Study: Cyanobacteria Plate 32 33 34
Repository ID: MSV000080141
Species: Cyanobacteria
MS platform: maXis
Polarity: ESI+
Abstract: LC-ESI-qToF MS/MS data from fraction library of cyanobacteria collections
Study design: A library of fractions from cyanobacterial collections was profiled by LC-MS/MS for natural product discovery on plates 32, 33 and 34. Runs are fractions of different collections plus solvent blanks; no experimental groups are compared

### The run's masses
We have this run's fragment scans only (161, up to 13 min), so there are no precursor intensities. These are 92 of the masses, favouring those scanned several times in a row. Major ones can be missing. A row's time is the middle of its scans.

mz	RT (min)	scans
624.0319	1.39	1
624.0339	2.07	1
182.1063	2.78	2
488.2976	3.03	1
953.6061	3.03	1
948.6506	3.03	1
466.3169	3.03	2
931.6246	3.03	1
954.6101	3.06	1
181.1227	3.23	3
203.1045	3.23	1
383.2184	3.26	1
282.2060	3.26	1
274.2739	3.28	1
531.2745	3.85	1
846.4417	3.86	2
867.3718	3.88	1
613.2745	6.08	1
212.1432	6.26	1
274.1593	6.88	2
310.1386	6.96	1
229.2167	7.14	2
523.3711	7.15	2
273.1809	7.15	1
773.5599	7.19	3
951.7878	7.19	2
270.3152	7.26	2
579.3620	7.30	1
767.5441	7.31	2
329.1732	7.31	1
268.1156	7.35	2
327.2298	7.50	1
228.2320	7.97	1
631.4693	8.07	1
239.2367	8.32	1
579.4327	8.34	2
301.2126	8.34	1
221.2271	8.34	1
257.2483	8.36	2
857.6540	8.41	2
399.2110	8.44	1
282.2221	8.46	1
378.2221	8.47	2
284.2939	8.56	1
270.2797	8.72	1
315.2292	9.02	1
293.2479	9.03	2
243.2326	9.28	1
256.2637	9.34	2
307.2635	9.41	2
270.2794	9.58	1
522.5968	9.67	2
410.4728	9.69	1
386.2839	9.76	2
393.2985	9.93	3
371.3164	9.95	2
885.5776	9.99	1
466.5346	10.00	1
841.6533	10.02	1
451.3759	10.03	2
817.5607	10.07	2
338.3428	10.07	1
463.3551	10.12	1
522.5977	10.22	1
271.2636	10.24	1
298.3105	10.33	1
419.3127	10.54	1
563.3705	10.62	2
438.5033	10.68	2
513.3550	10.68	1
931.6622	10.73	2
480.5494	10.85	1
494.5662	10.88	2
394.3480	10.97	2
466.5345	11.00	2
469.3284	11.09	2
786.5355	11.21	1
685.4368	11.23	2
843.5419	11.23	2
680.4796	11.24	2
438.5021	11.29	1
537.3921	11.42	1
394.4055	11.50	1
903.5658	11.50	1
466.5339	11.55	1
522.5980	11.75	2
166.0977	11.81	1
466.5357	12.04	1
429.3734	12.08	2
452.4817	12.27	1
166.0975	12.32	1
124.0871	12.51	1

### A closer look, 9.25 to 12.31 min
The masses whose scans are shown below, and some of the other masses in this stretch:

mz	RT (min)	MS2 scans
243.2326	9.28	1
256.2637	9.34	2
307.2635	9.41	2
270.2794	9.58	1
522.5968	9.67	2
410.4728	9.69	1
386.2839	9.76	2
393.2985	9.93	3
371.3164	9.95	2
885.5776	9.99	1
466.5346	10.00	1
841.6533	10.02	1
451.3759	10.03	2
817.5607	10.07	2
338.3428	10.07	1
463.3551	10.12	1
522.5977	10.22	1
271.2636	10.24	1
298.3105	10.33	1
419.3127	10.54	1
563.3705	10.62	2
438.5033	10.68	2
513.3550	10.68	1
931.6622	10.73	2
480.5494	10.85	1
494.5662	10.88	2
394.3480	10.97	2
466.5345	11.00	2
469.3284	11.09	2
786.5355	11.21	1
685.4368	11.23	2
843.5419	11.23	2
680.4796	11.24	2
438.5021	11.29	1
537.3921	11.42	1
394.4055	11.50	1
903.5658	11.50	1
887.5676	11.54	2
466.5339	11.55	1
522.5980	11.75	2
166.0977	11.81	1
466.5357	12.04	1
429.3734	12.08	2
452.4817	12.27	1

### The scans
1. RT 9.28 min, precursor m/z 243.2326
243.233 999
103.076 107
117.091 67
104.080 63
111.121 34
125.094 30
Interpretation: Peaks explained: 117.091 C6H13O2+, 103.076 C5H11O2+. Ion C15H31O2+, likely [M+H]+ of C15H30O2; structure open. Estimated probability 0.87.
Structure candidates for C15H30O2 [M+H]+, most likely first: Methyl tetradecanoate, CCCCCCCCCCCCCC(=O)OC (41%); 8-methylnonyl pentanoate, CCCCC(=O)OCCCCCCCC(C)C (8%); decan-5-yl pentanoate, CCCCCC(CCCC)OC(=O)CCCC (5%); Tridecyl acetate, CCCCCCCCCCCCCOC(C)=O (4%); something else (42%)

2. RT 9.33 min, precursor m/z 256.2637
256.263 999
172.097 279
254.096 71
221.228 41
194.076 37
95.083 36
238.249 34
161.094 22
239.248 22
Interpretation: Best ion formula, uncertain: C16H34NO+.

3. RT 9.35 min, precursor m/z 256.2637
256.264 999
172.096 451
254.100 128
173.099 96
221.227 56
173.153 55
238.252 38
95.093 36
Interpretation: Losses from the precursor: H2O + NH3 to 221.227. Peaks explained: 238.252 C16H32N+, 221.227 C16H29+. Best ion formula, uncertain: C16H34NO+.

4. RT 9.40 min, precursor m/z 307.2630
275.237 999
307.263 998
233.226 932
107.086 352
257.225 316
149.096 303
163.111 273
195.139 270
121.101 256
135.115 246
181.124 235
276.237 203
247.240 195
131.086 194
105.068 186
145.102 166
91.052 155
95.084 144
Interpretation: Losses from the precursor: CH4O to 275.237, C2H4O2 to 247.240. A weak lead: FA 19:3 methyl ester, C20H34O2, [M+H]+. Estimated probability 0.51.

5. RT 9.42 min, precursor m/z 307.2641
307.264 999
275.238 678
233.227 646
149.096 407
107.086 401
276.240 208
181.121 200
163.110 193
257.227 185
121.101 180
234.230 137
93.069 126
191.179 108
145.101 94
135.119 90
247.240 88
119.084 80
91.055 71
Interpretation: Losses from the precursor: CH4O to 275.238. Fragment formulas: 275.238 C19H31O+, 233.227 C17H29+, 149.096 C10H13O+. A weak lead: FA 19:3 methyl ester, C20H34O2, [M+H]+. Estimated probability 0.50.

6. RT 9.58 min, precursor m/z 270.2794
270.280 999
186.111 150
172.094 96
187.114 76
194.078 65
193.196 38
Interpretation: Best ion formula, uncertain: C17H36NO+.

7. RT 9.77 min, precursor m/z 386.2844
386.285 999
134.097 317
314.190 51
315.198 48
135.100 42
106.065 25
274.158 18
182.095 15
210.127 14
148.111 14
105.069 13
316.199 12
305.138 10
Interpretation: Fragment formulas: 314.190 C23H24N+, 134.097 C9H12N+. Ion C28H36N+, likely [M+H]+ of C28H35N; structure open. Estimated probability 0.95.

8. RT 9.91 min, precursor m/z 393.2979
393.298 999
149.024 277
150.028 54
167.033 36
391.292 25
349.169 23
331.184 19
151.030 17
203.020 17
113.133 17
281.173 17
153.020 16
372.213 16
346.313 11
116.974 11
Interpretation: Peaks explained: 281.173 C14H26NaO4+, 113.133 C8H17+. Ion C22H42NaO4+, likely [M+Na]+ of C22H42O4; structure open.

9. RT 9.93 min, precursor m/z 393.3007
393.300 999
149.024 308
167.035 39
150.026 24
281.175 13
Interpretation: Ion C22H42NaO4+, likely [M+Na]+ of C22H42O4; structure open.

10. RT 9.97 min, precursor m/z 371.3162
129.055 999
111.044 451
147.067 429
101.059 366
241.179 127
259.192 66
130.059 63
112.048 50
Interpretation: Appears at about the same time as scan 8, and the two masses fit one molecule, C22H42O4, as [M+Na]+ there and [M+H]+ here. Fragments: 129.055 C6H9O3+, 111.044 C6H7O2+. Di(2-ethylhexyl) adipate, C22H42O4, [M+H]+, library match (level 2). SMILES CCCCC(CC)COC(=O)CCCCC(=O)OCC(CC)CCCC

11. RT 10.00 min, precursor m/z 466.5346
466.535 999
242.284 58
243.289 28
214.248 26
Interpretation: Ion formula C32H68N+; adduct and structure open. Estimated probability 0.98. Class: Organonitrogen compounds.

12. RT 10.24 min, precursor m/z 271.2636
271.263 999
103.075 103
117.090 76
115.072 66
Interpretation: Ion formula C17H35O2+; adduct and structure open. A better scan would help confirm this.

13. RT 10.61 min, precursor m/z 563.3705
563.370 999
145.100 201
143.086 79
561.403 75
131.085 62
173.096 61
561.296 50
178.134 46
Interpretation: By mass alone: 145.100 C11H13+, 143.086 C11H11+, 131.085 C10H11+.

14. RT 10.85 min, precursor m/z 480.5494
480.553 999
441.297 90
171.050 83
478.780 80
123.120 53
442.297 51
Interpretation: Best ion formula, uncertain: C33H70N+. A better scan would help confirm this.

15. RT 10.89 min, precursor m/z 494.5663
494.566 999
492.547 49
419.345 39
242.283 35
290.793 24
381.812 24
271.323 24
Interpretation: Ion formula C34H72N+; adduct and structure open.

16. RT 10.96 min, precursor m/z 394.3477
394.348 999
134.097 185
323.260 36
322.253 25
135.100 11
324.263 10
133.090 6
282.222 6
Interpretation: Peaks explained: 322.253 C23H32N+, 134.097 C9H12N+. [M+H]+ of C28H43N, probably DODPA, CC(C)(C)CC(C)(C)c1ccc(Nc2ccc(C(C)(C)CC(C)(C)C)cc2)cc1. Estimated probability 0.71.
Structure candidates for C28H43N [M+H]+, most likely first: DODPA, CC(C)(C)CC(C)(C)c1ccc(Nc2ccc(C(C)(C)CC(C)(C)C)cc2)cc1 (71%); CCCCCC(C)(C)c1ccc(Nc2ccc(C(C)(C)CCCCC)cc2)cc1 (12%); CCC(C)(C)C(C)(C)c1ccc(Nc2ccc(C(C)(C)C(C)(C)CC)cc2)cc1 (4%); something else (13%)

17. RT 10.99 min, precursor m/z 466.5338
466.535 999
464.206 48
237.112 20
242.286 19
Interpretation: Ion formula C32H68N+; adduct and structure open. A better scan would help confirm this.

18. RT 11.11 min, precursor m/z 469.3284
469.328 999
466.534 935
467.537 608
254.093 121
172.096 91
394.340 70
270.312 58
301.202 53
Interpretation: Best ion formula, uncertain: C28H46NaO4+. Another ion of the same compound would help confirm this. Some main peaks are unassigned, so the spectrum may be mixed.

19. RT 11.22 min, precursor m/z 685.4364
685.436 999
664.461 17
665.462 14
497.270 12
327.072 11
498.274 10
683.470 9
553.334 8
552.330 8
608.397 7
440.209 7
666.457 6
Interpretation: Best ion formula, uncertain: C42H63NaO4P+. Another ion of the same compound would help confirm this.

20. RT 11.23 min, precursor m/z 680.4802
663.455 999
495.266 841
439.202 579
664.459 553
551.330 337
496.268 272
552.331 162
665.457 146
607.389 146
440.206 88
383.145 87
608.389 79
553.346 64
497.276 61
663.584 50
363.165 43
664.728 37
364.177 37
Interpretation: Losses from the precursor: NH3 to 663.455. Assigned ions: 663.455 C42H64O4P+, 495.266 C30H40O4P+, 439.202 C26H32O4P+. [M+NH4]+ of C42H63O4P, probably Tris(2,4-di-tert-butylphenyl)phosphate, CC(C)(C)c1ccc(OP(=O)(Oc2ccc(C(C)(C)C)cc2C(C)(C)C)Oc2ccc(C(C)(C)C)cc2C(C)(C)C)c(C(C)(C)C)c1. Estimated probability 0.83. Class: Organic phosphoric acids and derivatives.
Structure candidates for C42H63O4P [M+NH4]+, most likely first: Tris(2,4-di-tert-butylphenyl)phosphate, CC(C)(C)c1ccc(OP(=O)(Oc2ccc(C(C)(C)C)cc2C(C)(C)C)Oc2ccc(C(C)(C)C)cc2C(C)(C)C)c(C(C)(C)C)c1 (83%); something else (17%)

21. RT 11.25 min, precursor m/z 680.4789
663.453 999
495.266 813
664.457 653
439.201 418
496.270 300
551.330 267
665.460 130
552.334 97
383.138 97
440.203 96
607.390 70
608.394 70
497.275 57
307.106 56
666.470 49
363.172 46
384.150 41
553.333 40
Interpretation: Losses from the precursor: NH3 to 663.453. Assigned product ions: 663.453 C42H64O4P+, 607.390 C38H56O4P+, 551.330 C34H48O4P+, 495.266 C30H40O4P+, 439.201 C26H32O4P+, 383.138 C22H24O4P+. [M+NH4]+ of C42H63O4P, probably Tris(2,4-di-tert-butylphenyl)phosphate, CC(C)(C)c1ccc(OP(=O)(Oc2ccc(C(C)(C)C)cc2C(C)(C)C)Oc2ccc(C(C)(C)C)cc2C(C)(C)C)c(C(C)(C)C)c1. Estimated probability 0.83.
Structure candidates for C42H63O4P [M+NH4]+, most likely first: Tris(2,4-di-tert-butylphenyl)phosphate, CC(C)(C)c1ccc(OP(=O)(Oc2ccc(C(C)(C)C)cc2C(C)(C)C)Oc2ccc(C(C)(C)C)cc2C(C)(C)C)c(C(C)(C)C)c1 (83%); something else (17%)

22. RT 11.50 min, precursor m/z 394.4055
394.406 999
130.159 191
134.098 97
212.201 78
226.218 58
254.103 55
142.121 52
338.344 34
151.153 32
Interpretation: Ion formula C26H52NO+; adduct and structure open. A better scan would help confirm this. Estimated probability 0.92.
Structure candidates for C26H51NO [M+H]+, most likely first: N-octyloctadec-9-enamide, CCCCCCCCC=CCCCCCCCC(=O)NCCCCCCCC (27%); N,N-dibutyloctadec-9-enamide, CCCCCCCCC=CCCCCCCCC(=O)N(CCCC)CCCC (12%); N-butyldocos-13-enamide, CCCCCCCCC=CCCCCCCCCCCCC(=O)NCCCC (3%); N,N-dibutyloctadec-2-enamide, CCCCCCCCCCCCCCCC=CC(=O)N(CCCC)CCCC (3%); something else (55%)

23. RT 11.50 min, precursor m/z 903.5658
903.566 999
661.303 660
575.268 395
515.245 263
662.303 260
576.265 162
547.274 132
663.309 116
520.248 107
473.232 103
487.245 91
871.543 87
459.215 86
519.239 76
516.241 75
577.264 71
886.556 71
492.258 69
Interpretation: Best ion formula, uncertain: C55H75N4O7+. A better scan would help confirm this. Estimated probability 0.71.

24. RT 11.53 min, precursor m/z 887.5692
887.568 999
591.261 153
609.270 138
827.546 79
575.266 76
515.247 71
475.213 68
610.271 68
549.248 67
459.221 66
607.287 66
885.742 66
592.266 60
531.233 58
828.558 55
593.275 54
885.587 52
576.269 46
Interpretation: Losses from the precursor: C2H4O2 to 827.546. Peaks explained: 827.546 C53H71N4O4+, 609.270 C35H37N4O6+, 591.261 C35H35N4O5+, 575.266 C35H35N4O4+, 549.248 C33H33N4O4+, 515.247 C33H31N4O2+. Best ion formula, uncertain: C55H75N4O6+. Estimated probability 0.63. Class: Tetrapyrroles and derivatives.
Structure candidates for C55H74N4O6 [M+H]+, most likely first: Bacteriochlorophyll B, CC=C1c2cc3[nH]c4c(c3C)C(=O)C(C(=O)OC)c4c3nc(cc4[nH]c(cc(n2)C1C)c(C(C)=O)c4C)C(C)C3CCC(=O)OCC=C(C)CCCC(C)CCCC(C)CCCC(C)C (13%); C=Cc1c(C)c2cc3nc(c4c5[nH]c(cc6nc(cc1[nH]2)C(=CO)C6CC)c(C)c5C(=O)C4C(=O)OC)C(CCC(=O)OCC=C(C)CCCC(C)CCCC(C)CCCC(C)C)C3C (7%); C=Cc1c(=CO)c2cc3nc(c4c5nc(cc6[nH]c(cc1[nH]2)c(C)c6CC)=C(C)C5=C(O)C4C(=O)OC)C(CCC(=O)OCC=C(C)CCCC(C)CCCC(C)CCCC(C)C)C3C (6%); CCC1=C(C)c2cc3[nH]c(cc4nc(c5c6[nH]c(cc1n2)c(C)c6C(=O)C5C(=O)OC)C(CCC(=O)OCC=C(C)CCCC(C)CCCC(C)CCCC(C)C)C4C)c(C)c3C(C)=O (5%); C=Cc1c(C)c2cc3nc(c4c5[nH]c(cc6nc(cc1[nH]2)C(C)(CC)C6=O)c(C)c5C(=O)C4C(=O)OC)C(CCC(=O)OCC=C(C)CCCC(C)CCCC(C)CCCC(C)C)C3C (5%); something else (64%)

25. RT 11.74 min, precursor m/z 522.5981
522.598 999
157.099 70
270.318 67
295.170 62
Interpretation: Ion formula C36H76N+; adduct and structure open. A better scan would help confirm this.

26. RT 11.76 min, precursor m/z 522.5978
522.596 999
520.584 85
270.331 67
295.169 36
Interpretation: Ion formula C36H76N+; adduct and structure open.

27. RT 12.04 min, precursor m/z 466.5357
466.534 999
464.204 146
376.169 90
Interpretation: Best ion formula, uncertain: C32H68N+. A better scan would help confirm this.

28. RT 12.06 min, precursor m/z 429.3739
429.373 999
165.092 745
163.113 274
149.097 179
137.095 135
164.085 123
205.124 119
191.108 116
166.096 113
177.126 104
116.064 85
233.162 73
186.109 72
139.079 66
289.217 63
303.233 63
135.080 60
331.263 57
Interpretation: Ion formula C29H49O2+; adduct and structure open. A better scan would help confirm this. Estimated probability 0.96.
Structure candidates for C29H48O2 [M+H]+, most likely first: Cc1c(C)c2c(c(C)c1O)CCC(C)(C=CCC(C)CCCC(C)CCCC(C)C)O2 (23%); something else (77%)

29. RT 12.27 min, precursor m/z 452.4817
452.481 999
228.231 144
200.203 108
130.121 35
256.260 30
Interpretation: Ion formula C30H62NO+; adduct and structure open. A better scan would help confirm this.

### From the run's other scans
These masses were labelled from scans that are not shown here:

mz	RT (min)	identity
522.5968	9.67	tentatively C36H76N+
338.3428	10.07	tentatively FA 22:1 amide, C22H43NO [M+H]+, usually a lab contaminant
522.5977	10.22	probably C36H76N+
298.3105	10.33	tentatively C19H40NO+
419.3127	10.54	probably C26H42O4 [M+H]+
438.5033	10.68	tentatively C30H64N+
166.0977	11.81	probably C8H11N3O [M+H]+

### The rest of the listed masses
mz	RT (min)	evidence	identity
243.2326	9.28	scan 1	probably C15H30O2 [M+H]+
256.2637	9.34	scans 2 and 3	tentatively C16H34NO+
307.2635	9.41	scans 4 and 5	tentatively FA 19:3 methyl ester, C20H34O2 [M+H]+
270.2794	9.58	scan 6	tentatively C17H36NO+
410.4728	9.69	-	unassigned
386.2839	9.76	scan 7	probably C28H35N [M+H]+
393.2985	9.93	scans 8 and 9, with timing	probably [M+Na]+ of the molecule that gives 371.3164 (putatively Di(2-ethylhexyl) adipate), usually a lab contaminant
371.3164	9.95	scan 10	putatively Di(2-ethylhexyl) adipate, C22H42O4 [M+H]+, usually a lab contaminant
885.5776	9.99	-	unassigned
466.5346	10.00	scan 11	C32H68N+
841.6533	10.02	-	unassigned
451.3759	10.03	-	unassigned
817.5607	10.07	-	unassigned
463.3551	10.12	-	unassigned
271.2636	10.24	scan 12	probably C17H35O2+
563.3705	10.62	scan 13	unassigned
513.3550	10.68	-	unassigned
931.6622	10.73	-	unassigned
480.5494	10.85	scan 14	tentatively C33H70N+
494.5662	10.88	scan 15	probably C34H72N+
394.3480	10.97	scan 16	likely DODPA, C28H43N [M+H]+, usually a lab contaminant
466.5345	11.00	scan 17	probably C32H68N+
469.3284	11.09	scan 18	tentatively C28H46NaO4+ (the spectrum may be mixed)
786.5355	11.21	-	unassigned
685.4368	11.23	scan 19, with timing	probably [M+Na]+ of the molecule that gives 680.4796 (likely Tris(2,4-di-tert-butylphenyl)phosphate), usually a lab contaminant
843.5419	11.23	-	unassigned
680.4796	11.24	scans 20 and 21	likely Tris(2,4-di-tert-butylphenyl)phosphate, C42H63O4P [M+NH4]+, usually a lab contaminant
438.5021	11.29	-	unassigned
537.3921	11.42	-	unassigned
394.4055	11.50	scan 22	probably C26H52NO+
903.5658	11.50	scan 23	tentatively C55H75N4O7+
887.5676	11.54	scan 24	tentatively C55H75N4O6+
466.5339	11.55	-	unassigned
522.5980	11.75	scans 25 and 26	probably C36H76N+
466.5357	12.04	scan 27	tentatively C32H68N+
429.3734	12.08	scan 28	probably C29H49O2+
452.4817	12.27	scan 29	probably C30H62NO+

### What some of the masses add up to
- At 9.95 min, 2 masses probably come from one molecule, putatively Di(2-ethylhexyl) adipate (C22H42O4), usually a lab contaminant: 371.3164 [M+H]+ and 393.2985 [M+Na]+.
- At 11.24 min, 2 masses probably come from one molecule, likely Tris(2,4-di-tert-butylphenyl)phosphate (C42H63O4P), usually a lab contaminant: 680.4796 [M+NH4]+ and 685.4368 [M+Na]+.